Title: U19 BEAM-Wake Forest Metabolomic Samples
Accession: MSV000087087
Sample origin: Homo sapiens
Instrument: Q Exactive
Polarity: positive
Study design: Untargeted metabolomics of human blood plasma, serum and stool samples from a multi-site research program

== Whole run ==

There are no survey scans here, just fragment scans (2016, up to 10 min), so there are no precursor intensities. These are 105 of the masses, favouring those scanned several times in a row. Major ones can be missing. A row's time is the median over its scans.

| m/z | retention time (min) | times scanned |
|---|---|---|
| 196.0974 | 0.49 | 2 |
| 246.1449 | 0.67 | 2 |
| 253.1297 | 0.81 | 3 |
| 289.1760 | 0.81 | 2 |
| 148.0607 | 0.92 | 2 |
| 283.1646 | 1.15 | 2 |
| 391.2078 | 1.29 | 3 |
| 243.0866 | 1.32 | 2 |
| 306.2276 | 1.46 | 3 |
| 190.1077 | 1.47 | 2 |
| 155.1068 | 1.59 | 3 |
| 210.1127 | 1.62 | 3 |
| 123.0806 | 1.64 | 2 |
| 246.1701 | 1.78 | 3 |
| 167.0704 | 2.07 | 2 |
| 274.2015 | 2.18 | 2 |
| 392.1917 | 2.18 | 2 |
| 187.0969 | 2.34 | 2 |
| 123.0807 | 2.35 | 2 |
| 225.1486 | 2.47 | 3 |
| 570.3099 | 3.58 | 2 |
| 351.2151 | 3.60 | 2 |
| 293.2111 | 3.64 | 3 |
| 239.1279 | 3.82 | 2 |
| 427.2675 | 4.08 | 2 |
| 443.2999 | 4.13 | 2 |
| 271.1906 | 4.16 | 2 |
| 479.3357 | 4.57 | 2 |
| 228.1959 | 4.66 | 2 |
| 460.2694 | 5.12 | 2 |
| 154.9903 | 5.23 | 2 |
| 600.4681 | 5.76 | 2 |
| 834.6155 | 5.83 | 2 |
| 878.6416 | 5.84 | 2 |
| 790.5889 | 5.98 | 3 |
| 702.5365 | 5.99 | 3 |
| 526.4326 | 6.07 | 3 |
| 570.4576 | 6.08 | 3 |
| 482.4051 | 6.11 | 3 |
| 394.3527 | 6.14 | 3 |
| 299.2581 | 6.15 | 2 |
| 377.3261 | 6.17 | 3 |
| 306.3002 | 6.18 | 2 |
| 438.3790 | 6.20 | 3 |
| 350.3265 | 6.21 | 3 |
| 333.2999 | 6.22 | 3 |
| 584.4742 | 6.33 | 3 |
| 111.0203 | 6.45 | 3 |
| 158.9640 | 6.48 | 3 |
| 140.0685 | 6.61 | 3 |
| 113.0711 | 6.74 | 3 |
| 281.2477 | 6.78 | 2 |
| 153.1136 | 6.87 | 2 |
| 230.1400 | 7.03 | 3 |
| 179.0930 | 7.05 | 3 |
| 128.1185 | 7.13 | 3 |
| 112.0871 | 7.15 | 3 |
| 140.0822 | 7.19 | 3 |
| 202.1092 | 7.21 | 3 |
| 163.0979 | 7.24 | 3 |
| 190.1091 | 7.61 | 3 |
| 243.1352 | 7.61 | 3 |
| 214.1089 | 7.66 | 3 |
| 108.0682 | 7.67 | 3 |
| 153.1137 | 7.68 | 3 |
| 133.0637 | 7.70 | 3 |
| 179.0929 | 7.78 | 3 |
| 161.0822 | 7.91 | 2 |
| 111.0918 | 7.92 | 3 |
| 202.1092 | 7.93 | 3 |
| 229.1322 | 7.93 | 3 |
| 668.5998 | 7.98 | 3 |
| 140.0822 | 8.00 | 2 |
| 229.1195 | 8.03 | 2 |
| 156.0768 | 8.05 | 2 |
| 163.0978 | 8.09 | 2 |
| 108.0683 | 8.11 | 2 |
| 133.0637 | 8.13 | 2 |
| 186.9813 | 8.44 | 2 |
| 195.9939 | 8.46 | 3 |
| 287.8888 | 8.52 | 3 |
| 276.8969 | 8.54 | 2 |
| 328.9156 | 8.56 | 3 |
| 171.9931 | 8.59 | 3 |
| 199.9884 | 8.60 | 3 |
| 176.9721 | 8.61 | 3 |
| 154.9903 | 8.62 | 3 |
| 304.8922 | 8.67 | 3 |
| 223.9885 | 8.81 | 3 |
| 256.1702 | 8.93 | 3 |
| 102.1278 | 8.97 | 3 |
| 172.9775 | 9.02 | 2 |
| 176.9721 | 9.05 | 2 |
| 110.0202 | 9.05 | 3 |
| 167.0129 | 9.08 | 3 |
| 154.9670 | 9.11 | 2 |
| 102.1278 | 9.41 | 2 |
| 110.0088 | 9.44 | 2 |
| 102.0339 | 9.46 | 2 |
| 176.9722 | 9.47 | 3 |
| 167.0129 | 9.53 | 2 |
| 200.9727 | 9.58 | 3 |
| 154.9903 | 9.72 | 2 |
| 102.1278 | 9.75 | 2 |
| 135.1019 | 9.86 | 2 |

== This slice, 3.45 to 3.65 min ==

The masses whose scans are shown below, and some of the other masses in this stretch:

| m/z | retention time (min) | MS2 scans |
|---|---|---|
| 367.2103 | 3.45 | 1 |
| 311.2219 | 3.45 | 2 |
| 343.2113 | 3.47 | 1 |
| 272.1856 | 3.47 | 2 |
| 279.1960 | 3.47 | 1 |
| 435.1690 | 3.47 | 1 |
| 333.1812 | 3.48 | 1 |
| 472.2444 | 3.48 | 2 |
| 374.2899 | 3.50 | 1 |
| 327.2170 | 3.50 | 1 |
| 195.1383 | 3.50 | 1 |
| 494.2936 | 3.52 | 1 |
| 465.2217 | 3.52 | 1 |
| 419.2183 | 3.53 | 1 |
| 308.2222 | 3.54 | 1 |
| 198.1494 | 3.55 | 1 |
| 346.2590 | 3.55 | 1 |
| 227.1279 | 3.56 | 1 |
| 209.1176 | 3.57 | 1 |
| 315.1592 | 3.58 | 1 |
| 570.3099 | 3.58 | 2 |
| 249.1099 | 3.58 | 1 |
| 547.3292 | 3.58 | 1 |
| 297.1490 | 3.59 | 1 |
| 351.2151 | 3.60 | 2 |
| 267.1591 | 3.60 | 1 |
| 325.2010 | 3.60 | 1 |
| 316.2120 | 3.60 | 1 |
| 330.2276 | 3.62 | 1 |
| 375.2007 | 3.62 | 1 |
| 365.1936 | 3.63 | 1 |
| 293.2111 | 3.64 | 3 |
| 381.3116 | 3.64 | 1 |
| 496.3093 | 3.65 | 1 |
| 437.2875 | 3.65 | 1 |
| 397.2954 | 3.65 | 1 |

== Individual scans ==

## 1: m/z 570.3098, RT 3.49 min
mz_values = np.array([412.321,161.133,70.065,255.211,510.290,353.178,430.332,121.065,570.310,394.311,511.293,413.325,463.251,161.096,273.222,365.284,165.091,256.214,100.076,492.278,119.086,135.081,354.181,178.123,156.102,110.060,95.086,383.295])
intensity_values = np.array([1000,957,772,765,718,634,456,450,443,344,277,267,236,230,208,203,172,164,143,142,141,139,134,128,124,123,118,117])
Ion C29H48NO8S+, likely [M+H]+ of C29H47NO8S; structure open. Likely class: Steroids and steroid derivatives.
Peak formulas, by exact mass: 70.065 C4H8N+ | 95.086 C7H11+ | 100.076 C5H10NO+ | 110.060 C6H8NO+ | 119.086 C9H11+ | 121.065 C8H9O+ | 135.081 C9H11O+ | 156.102 C8H14NO2+ | 161.096 C11H13O+ | 161.133 C12H17+ | 165.091 C10H13O2+ | 178.123 C11H16NO+ | 255.211 C19H27+ | 273.222 C19H29O+ | 353.178 C19H29O4S+ | 365.284 C26H37O+ | 383.295 C26H39O2+ | 394.311 C27H40NO+ | 412.321 C27H42NO2+ | 430.332 C27H44NO3+ | 463.251 C26H39O5S+ | 492.278 C27H42NO5S+ (C2H6O3 lost) | 510.290 C27H44NO6S+ (C2H4O2 lost) | 570.310 precursor

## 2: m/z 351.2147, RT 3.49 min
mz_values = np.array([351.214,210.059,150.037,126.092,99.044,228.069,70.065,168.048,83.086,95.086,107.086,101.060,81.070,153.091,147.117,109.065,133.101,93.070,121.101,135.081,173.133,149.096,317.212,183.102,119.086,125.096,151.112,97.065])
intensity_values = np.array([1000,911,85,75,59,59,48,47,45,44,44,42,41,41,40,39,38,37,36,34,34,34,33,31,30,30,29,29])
Best ion formula, uncertain: C18H32NaO5+. A better scan would help confirm this.

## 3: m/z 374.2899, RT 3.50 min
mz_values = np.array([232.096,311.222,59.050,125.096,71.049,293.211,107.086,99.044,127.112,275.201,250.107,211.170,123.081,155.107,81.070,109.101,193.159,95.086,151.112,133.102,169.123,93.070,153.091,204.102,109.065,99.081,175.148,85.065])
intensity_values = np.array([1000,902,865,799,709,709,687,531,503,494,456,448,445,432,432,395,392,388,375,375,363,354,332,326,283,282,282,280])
Best ion formula, uncertain: C20H40NO5+.
Peak formulas, by exact mass: 59.050 C3H7O+ | 71.049 C4H7O+ | 81.070 C6H9+ | 85.065 C5H9O+ | 93.070 C7H9+ | 95.086 C7H11+ | 99.044 C5H7O2+ | 99.081 C6H11O+ | 107.086 C8H11+ | 109.065 C7H9O+ | 109.101 C8H13+ | 123.081 C8H11O+ | 125.096 C8H13O+ | 127.112 C8H15O+ | 133.102 C10H13+ | 151.112 C10H15O+ | 153.091 C9H13O2+ | 155.107 C9H15O2+ | 169.123 C10H17O2+ | 175.148 C13H19+ | 193.159 C13H21O+ | 211.170 C13H23O2+ | 275.201 C18H27O2+ | 293.211 C18H29O3+ | 311.222 C18H31O4+

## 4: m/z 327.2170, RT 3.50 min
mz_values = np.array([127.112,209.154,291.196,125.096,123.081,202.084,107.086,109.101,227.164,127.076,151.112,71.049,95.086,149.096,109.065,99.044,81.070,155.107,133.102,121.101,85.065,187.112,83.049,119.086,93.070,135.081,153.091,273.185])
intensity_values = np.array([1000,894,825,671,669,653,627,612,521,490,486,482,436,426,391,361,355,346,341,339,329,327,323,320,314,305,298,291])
Composition C18H31O5+; not identified further.
Peak formulas, by exact mass: 71.049 C4H7O+ | 81.070 C6H9+ | 83.049 C5H7O+ | 85.065 C5H9O+ | 93.070 C7H9+ | 95.086 C7H11+ | 99.044 C5H7O2+ | 107.086 C8H11+ | 109.065 C7H9O+ | 109.101 C8H13+ | 119.086 C9H11+ | 121.101 C9H13+ | 123.081 C8H11O+ | 125.096 C8H13O+ | 127.076 C7H11O2+ | 127.112 C8H15O+ | 133.102 C10H13+ | 135.081 C9H11O+ | 149.096 C10H13O+ | 151.112 C10H15O+ | 153.091 C9H13O2+ | 155.107 C9H15O2+ | 209.154 C13H21O2+ | 227.164 C13H23O3+ | 273.185 C18H25O2+ (3 H2O lost) | 291.196 C18H27O3+ (2 H2O lost)

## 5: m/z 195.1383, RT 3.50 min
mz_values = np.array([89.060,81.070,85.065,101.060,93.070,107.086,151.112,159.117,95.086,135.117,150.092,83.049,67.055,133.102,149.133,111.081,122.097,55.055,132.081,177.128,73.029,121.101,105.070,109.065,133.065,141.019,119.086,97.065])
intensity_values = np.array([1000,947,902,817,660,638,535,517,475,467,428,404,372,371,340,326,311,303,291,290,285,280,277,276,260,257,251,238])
Composition C12H19O2+; not identified further.
Peak formulas, by exact mass: 55.055 C4H7+ | 67.055 C5H7+ | 73.029 C3H5O2+ | 81.070 C6H9+ | 83.049 C5H7O+ | 85.065 C5H9O+ | 93.070 C7H9+ | 95.086 C7H11+ | 97.065 C6H9O+ (C6H10O lost) | 101.060 C5H9O2+ (C7H10 lost) | 105.070 C8H9+ (C4H10O2 lost) | 107.086 C8H11+ (C4H8O2 lost) | 109.065 C7H9O+ (C5H10O lost) | 111.081 C7H11O+ (C5H8O lost) | 119.086 C9H11+ (C3H8O2 lost) | 121.101 C9H13+ (C3H6O2 lost) | 133.065 C9H9O+ | 133.102 C10H13+ (C2H6O2 lost) | 135.117 C10H15+ (C2H4O2 lost) | 149.133 C11H17+ (CH2O2 lost) | 151.112 C10H15O+ (C2H4O lost) | 159.117 C12H15+ (2 H2O lost) | 177.128 C12H17O+ (H2O lost)

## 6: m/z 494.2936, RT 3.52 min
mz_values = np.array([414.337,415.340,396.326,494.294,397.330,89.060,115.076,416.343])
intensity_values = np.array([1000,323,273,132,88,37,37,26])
Ion C27H44NO5S+, likely [M+H]+ of C27H43NO5S; structure open.
Peak formulas, by exact mass: 396.326 C27H42NO+ (H2O4S lost) | 414.337 C27H44NO2+ (SO3 lost) | 494.294 precursor

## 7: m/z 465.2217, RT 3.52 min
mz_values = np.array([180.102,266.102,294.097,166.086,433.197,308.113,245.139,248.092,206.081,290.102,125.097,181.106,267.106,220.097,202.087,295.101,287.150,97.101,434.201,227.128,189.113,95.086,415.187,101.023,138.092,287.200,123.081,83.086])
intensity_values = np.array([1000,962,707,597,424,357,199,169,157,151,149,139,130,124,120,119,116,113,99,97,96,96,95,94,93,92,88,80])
Best ion formula, uncertain: C26H30N3O5+. What was isolated is the M+1 isotope of that ion.

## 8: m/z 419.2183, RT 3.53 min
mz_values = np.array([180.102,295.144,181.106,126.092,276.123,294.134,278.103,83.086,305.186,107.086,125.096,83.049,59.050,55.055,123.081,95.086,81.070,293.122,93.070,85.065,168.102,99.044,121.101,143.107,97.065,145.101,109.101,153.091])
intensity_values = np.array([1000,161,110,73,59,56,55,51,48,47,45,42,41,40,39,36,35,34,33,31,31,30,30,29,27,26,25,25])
By mass alone: 126.092 C7H12NO+, 83.086 C6H11+. Candidate ion formulas, none certain: C22H31N2O6+ 0.17. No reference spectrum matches.

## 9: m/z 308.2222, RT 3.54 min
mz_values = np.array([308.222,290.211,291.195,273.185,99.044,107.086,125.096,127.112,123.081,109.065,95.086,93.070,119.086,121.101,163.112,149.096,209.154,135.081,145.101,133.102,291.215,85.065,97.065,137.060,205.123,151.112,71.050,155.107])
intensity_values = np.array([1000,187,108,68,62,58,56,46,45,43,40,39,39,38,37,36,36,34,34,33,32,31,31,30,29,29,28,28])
Composition C18H30NO3+; not identified further.
Peak formulas, by exact mass: 71.050 C4H7O+ | 85.065 C5H9O+ | 93.070 C7H9+ | 95.086 C7H11+ | 97.065 C6H9O+ | 99.044 C5H7O2+ | 107.086 C8H11+ | 109.065 C7H9O+ | 119.086 C9H11+ | 121.101 C9H13+ | 123.081 C8H11O+ | 125.096 C8H13O+ | 127.112 C8H15O+ | 133.102 C10H13+ | 135.081 C9H11O+ | 137.060 C8H9O2+ | 145.101 C11H13+ | 149.096 C10H13O+ | 151.112 C10H15O+ | 155.107 C9H15O2+ | 163.112 C11H15O+ | 205.123 C13H17O2+ | 209.154 C13H21O2+ (C5H9NO lost) | 273.185 C18H25O2+ (H2O + NH3 lost) | 290.211 C18H28NO2+ (H2O lost) | 291.195 C18H27O3+ (NH3 lost) | 308.222 precursor

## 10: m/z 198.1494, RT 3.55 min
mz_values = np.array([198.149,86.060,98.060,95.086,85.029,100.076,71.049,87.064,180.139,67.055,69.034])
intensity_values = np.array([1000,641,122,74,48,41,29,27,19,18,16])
Composition C11H20NO2+; not identified further.
Peak formulas, by exact mass: 71.049 C4H7O+ | 85.029 C4H5O2+ | 86.060 C4H8NO+ | 95.086 C7H11+ | 98.060 C5H8NO+ | 100.076 C5H10NO+ (C6H10O lost) | 198.149 precursor

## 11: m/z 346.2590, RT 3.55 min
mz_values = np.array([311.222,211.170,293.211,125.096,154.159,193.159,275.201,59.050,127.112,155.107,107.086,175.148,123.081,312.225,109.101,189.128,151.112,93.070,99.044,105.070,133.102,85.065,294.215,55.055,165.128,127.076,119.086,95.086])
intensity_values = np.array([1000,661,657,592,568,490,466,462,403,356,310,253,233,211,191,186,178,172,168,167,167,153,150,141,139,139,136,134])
Composition C18H36NO5+; not identified further.
Peak formulas, by exact mass: 55.055 C4H7+ | 59.050 C3H7O+ | 85.065 C5H9O+ | 93.070 C7H9+ | 95.086 C7H11+ | 99.044 C5H7O2+ | 105.070 C8H9+ | 107.086 C8H11+ | 109.101 C8H13+ | 119.086 C9H11+ | 123.081 C8H11O+ | 125.096 C8H13O+ | 127.076 C7H11O2+ | 127.112 C8H15O+ | 133.102 C10H13+ | 151.112 C10H15O+ | 154.159 C10H20N+ | 155.107 C9H15O2+ | 165.128 C11H17O+ | 175.148 C13H19+ | 189.128 C13H17O+ | 211.170 C13H23O2+ | 275.201 C18H27O2+ | 293.211 C18H29O3+ (2 H2O + NH3 lost) | 311.222 C18H31O4+ (H2O + NH3 lost)

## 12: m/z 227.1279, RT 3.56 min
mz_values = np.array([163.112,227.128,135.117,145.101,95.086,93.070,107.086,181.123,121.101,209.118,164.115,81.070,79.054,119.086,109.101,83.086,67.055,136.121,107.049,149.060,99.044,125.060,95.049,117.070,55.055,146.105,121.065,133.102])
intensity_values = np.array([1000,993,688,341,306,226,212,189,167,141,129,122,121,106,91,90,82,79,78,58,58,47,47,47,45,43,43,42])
Level 3: related to the [M+H]+ ion of Dodecanedioic acid, O=C(O)CCCCCCCCCCC(=O)O, with -H4 (-4.0313 Da). So [M+H]+ of C12H18O4. The scaffold is a hypothesis.
Peak formulas, by exact mass: 55.055 C4H7+ | 67.055 C5H7+ | 79.054 C6H7+ | 81.070 C6H9+ | 83.086 C6H11+ | 93.070 C7H9+ | 95.049 C6H7O+ | 95.086 C7H11+ | 107.049 C7H7O+ | 107.086 C8H11+ | 109.101 C8H13+ | 117.070 C9H9+ | 119.086 C9H11+ | 121.065 C8H9O+ | 121.101 C9H13+ | 125.060 C7H9O2+ | 133.102 C10H13+ (C2H6O4 lost) | 135.117 C10H15+ (C2H4O4 lost) | 145.101 C11H13+ | 163.112 C11H15O+ (CH2O2 + H2O lost) | 181.123 C11H17O2+ (CH2O2 lost) | 209.118 C12H17O3+ (H2O lost) | 227.128 precursor

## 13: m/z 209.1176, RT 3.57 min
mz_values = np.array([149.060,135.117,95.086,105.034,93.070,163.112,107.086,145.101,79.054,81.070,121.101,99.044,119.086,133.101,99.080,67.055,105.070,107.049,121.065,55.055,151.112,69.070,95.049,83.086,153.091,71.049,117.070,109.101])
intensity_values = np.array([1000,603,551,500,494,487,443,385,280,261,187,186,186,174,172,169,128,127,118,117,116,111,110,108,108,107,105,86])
Comes out with scan 12, and together they fit one molecule, C12H18O4, as [M+H]+ there and [M+H-H2O]+ here. That would make the ion C12H17O3+.
Peak formulas, by exact mass: 55.055 C4H7+ | 67.055 C5H7+ | 69.070 C5H9+ | 71.049 C4H7O+ | 79.054 C6H7+ | 81.070 C6H9+ | 83.086 C6H11+ | 93.070 C7H9+ | 95.049 C6H7O+ | 95.086 C7H11+ | 99.044 C5H7O2+ | 99.080 C6H11O+ | 105.034 C7H5O+ | 105.070 C8H9+ | 107.049 C7H7O+ | 107.086 C8H11+ | 109.101 C8H13+ | 117.070 C9H9+ (C3H8O3 lost) | 119.086 C9H11+ (C3H6O3 lost) | 121.065 C8H9O+ (C4H8O2 lost) | 121.101 C9H13+ (C3H4O3 lost) | 133.101 C10H13+ (C2H4O3 lost) | 135.117 C10H15+ (C2H2O3 lost) | 145.101 C11H13+ (CH2O2 + H2O lost) | 149.060 C9H9O2+ (C3H8O lost) | 151.112 C10H15O+ (C2H2O2 lost) | 153.091 C9H13O2+ (C3H4O lost) | 163.112 C11H15O+ (CH2O2 lost)

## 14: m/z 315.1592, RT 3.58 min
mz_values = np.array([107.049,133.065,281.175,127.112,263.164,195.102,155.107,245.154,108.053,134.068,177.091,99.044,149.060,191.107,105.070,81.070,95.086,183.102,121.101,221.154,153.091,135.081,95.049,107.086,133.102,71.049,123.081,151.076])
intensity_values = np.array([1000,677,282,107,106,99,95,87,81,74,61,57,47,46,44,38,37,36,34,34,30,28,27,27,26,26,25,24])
[M+H]+ of C19H22O4; best candidate, uncertain: Platyphyllonol, O=C(CCc1ccc(O)cc1)CC(O)CCc1ccc(O)cc1.
Peak formulas, by exact mass: 99.044 C5H7O2+ | 105.070 C8H9+ | 107.049 C7H7O+ | 127.112 C8H15O+ | 133.065 C9H9O+ | 149.060 C9H9O2+ | 155.107 C9H15O2+ | 177.091 C11H13O2+ | 191.107 C12H15O2+ | 195.102 C11H15O3+ | 245.154 C16H21O2+ (C3H2O2 lost)
Candidates for C19H22O4 [M+H]+, with the chance of each: Platyphyllonol, O=C(CCc1ccc(O)cc1)CC(O)CCc1ccc(O)cc1: 0.53 | other: 0.47

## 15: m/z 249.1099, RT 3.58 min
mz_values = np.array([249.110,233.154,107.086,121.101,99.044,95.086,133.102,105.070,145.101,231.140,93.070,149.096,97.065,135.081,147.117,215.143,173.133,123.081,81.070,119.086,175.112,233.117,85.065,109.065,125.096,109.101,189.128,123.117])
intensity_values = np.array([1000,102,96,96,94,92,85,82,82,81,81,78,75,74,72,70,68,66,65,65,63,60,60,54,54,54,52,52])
Appears at about the same time as scan 12, and together they fit one molecule, C12H18O4, as [M+H]+ there and [M+Na]+ here. The ion is then C12H18NaO4+.
Peak formulas, by exact mass: 81.070 C6H9+ | 85.065 C5H9O+ | 93.070 C7H9+ | 95.086 C7H11+ | 97.065 C6H9O+ | 99.044 C5H7O2+ | 105.070 C8H9+ | 107.086 C8H11+ | 109.065 C7H9O+ | 109.101 C8H13+ | 119.086 C9H11+ | 121.101 C9H13+ | 123.081 C8H11O+ | 123.117 C9H15+ | 125.096 C8H13O+ | 133.102 C10H13+ | 135.081 C9H11O+ | 145.101 C11H13+ | 147.117 C11H15+ | 149.096 C10H13O+ | 175.112 C12H15O+ | 249.110 precursor

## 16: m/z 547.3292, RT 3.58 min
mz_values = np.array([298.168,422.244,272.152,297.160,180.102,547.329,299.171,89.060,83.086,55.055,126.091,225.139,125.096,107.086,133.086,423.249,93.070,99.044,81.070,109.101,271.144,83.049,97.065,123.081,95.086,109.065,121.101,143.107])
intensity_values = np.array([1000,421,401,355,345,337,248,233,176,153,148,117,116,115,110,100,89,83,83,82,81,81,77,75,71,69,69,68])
Best ion formula, uncertain: C32H43N4O4+. A better scan would help confirm this.
Peak formulas, by exact mass: 55.055 C4H7+ | 81.070 C6H9+ | 83.049 C5H7O+ | 83.086 C6H11+ | 93.070 C7H9+ | 95.086 C7H11+ | 97.065 C6H9O+ | 99.044 C5H7O2+ | 107.086 C8H11+ | 109.065 C7H9O+ | 109.101 C8H13+ | 121.101 C9H13+ | 123.081 C8H11O+ | 125.096 C8H13O+ | 126.091 C7H12NO+ | 143.107 C8H15O2+ | 180.102 C10H14NO2+ | 225.139 C15H17N2+ | 271.144 C16H19N2O2+ | 272.152 C16H20N2O2+• | 297.160 C18H21N2O2+ | 298.168 C18H22N2O2+• | 422.244 C25H32N3O3+ | 547.329 precursor

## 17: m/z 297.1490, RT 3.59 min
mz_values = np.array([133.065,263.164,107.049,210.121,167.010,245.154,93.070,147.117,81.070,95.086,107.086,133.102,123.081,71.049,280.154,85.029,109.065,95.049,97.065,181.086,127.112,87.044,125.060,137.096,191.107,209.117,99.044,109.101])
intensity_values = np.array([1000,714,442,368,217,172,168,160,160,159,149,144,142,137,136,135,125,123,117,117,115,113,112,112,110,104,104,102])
Best ion formula, uncertain: C19H21O3+.
Peak formulas, by exact mass: 71.049 C4H7O+ | 81.070 C6H9+ | 85.029 C4H5O2+ | 87.044 C4H7O2+ | 93.070 C7H9+ | 95.049 C6H7O+ | 95.086 C7H11+ | 97.065 C6H9O+ | 99.044 C5H7O2+ | 107.049 C7H7O+ | 107.086 C8H11+ | 109.065 C7H9O+ | 109.101 C8H13+ | 123.081 C8H11O+ | 125.060 C7H9O2+ | 127.112 C8H15O+ | 133.065 C9H9O+ | 133.102 C10H13+ | 137.096 C9H13O+ | 147.117 C11H15+ | 181.086 C10H13O3+ | 191.107 C12H15O2+ | 209.117 C12H17O3+ (C7H4 lost)

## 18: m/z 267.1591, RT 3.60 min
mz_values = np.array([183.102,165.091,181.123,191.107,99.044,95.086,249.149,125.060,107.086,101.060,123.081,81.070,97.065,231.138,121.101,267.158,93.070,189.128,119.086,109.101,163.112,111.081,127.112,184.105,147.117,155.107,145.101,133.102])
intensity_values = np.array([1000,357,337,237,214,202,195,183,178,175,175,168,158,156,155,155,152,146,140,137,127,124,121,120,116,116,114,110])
Composition C15H23O4+; not identified further.
Peak formulas, by exact mass: 81.070 C6H9+ | 93.070 C7H9+ | 95.086 C7H11+ | 97.065 C6H9O+ | 99.044 C5H7O2+ | 101.060 C5H9O2+ | 107.086 C8H11+ | 109.101 C8H13+ | 111.081 C7H11O+ | 119.086 C9H11+ | 121.101 C9H13+ | 123.081 C8H11O+ | 125.060 C7H9O2+ | 127.112 C8H15O+ | 133.102 C10H13+ | 145.101 C11H13+ | 147.117 C11H15+ | 155.107 C9H15O2+ | 163.112 C11H15O+ | 165.091 C10H13O2+ | 181.123 C11H17O2+ (C4H6O2 lost) | 183.102 C10H15O3+ (C5H8O lost) | 189.128 C13H17O+ (C2H6O3 lost) | 191.107 C12H15O2+ (C3H8O2 lost) | 231.138 C15H19O2+ (2 H2O lost) | 249.149 C15H21O3+ (H2O lost) | 267.158 precursor

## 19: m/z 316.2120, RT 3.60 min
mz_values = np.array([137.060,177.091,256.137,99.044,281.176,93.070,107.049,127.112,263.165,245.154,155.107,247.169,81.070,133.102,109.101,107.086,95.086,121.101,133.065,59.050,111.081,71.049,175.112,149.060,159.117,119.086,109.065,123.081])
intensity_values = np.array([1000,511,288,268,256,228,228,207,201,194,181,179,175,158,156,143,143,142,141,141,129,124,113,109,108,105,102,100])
Ion C16H30NO5+, likely [M+NH4]+ of C16H26O5; structure open.
Peak formulas, by exact mass: 59.050 C3H7O+ | 71.049 C4H7O+ | 81.070 C6H9+ | 93.070 C7H9+ | 95.086 C7H11+ | 99.044 C5H7O2+ | 107.049 C7H7O+ | 107.086 C8H11+ | 109.065 C7H9O+ | 109.101 C8H13+ | 111.081 C7H11O+ | 119.086 C9H11+ | 121.101 C9H13+ | 123.081 C8H11O+ | 127.112 C8H15O+ | 133.065 C9H9O+ | 133.102 C10H13+ | 137.060 C8H9O2+ | 149.060 C9H9O2+ | 155.107 C9H15O2+ | 159.117 C12H15+ | 245.154 C16H21O2+ | 263.165 C16H23O3+ (2 H2O + NH3 lost) | 281.176 C16H25O4+ (H2O + NH3 lost)

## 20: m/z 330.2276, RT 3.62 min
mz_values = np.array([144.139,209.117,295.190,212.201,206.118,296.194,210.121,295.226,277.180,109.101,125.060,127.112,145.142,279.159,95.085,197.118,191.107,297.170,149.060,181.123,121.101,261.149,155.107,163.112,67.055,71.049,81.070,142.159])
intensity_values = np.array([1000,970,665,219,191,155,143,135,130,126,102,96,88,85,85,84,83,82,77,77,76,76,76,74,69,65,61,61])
Composition C17H32NO5+; not identified further.
Peak formulas, by exact mass: 67.055 C5H7+ | 71.049 C4H7O+ | 81.070 C6H9+ | 95.085 C7H11+ | 109.101 C8H13+ | 121.101 C9H13+ | 125.060 C7H9O2+ | 127.112 C8H15O+ | 149.060 C9H9O2+ | 155.107 C9H15O2+ | 163.112 C11H15O+ | 181.123 C11H17O2+ | 197.118 C11H17O3+ | 212.201 C13H26NO+ | 277.180 C17H25O3+ (2 H2O + NH3 lost) | 295.190 C17H27O4+ (H2O + NH3 lost)

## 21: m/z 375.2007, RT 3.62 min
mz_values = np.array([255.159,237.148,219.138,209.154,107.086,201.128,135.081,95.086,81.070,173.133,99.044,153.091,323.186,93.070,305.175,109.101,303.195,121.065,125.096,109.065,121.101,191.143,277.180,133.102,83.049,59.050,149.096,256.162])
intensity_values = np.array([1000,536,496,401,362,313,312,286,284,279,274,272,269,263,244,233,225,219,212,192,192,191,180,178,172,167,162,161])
Ion C18H31O8+, likely [M+H]+ of C18H30O8; structure open.
Peak formulas, by exact mass: 59.050 C3H7O+ | 81.070 C6H9+ | 83.049 C5H7O+ | 93.070 C7H9+ | 95.086 C7H11+ | 99.044 C5H7O2+ | 107.086 C8H11+ | 109.065 C7H9O+ | 109.101 C8H13+ | 121.065 C8H9O+ | 121.101 C9H13+ | 125.096 C8H13O+ | 133.102 C10H13+ | 135.081 C9H11O+ | 149.096 C10H13O+ | 153.091 C9H13O2+ | 173.133 C13H17+ | 191.143 C13H19O+ | 201.128 C14H17O+ | 209.154 C13H21O2+ | 237.148 C14H21O3+ | 255.159 C14H23O4+ | 277.180 C17H25O3+

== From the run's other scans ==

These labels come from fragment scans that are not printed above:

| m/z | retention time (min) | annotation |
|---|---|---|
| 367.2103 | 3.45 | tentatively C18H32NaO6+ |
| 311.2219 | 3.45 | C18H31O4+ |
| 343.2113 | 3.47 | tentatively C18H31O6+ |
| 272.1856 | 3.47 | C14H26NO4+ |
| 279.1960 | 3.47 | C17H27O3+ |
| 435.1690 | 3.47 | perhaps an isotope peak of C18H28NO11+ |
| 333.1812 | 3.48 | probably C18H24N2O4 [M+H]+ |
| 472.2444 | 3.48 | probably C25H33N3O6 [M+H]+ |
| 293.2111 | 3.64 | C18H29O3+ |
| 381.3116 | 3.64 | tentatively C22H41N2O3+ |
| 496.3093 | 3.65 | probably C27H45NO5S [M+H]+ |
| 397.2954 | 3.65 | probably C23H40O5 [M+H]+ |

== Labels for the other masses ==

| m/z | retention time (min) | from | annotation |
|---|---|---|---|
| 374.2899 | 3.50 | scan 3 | tentatively C20H40NO5+ |
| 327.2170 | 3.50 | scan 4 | C18H31O5+ |
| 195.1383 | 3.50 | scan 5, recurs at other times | C12H19O2+ (perhaps background, or a peak's tail) |
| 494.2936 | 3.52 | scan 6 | probably C27H43NO5S [M+H]+ |
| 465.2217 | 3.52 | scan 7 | perhaps an isotope peak of C26H30N3O5+ |
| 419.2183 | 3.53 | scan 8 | unknown |
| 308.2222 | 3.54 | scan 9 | C18H30NO3+ |
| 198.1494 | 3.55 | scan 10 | C11H20NO2+ |
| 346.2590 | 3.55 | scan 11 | C18H36NO5+ |
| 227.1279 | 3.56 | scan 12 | probably C12H18O4 [M+H]+ |
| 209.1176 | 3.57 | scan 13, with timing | probably [M+H-H2O]+ of the molecule that gives 227.1279 (C12H18O4) |
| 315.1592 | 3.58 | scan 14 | tentatively Platyphyllonol, C19H22O4 [M+H]+ |
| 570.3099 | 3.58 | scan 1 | probably C29H47NO8S [M+H]+ |
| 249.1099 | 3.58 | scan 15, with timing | probably [M+Na]+ of the molecule that gives 227.1279 (C12H18O4) |
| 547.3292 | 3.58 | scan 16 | tentatively C32H43N4O4+ |
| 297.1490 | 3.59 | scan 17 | tentatively C19H21O3+ |
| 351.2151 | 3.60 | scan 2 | tentatively C18H32NaO5+ |
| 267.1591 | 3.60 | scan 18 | C15H23O4+ |
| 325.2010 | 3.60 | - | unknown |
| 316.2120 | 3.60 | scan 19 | probably C16H26O5 [M+NH4]+ |
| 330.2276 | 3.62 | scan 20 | C17H32NO5+ |
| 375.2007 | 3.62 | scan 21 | probably C18H30O8 [M+H]+ |
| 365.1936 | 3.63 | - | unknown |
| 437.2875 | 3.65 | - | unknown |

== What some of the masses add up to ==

- At 3.56 min, 3 masses probably come from one molecule, C12H18O4: 227.1279 [M+H]+, 249.1099 [M+Na]+ and 209.1176 [M+H-H2O]+.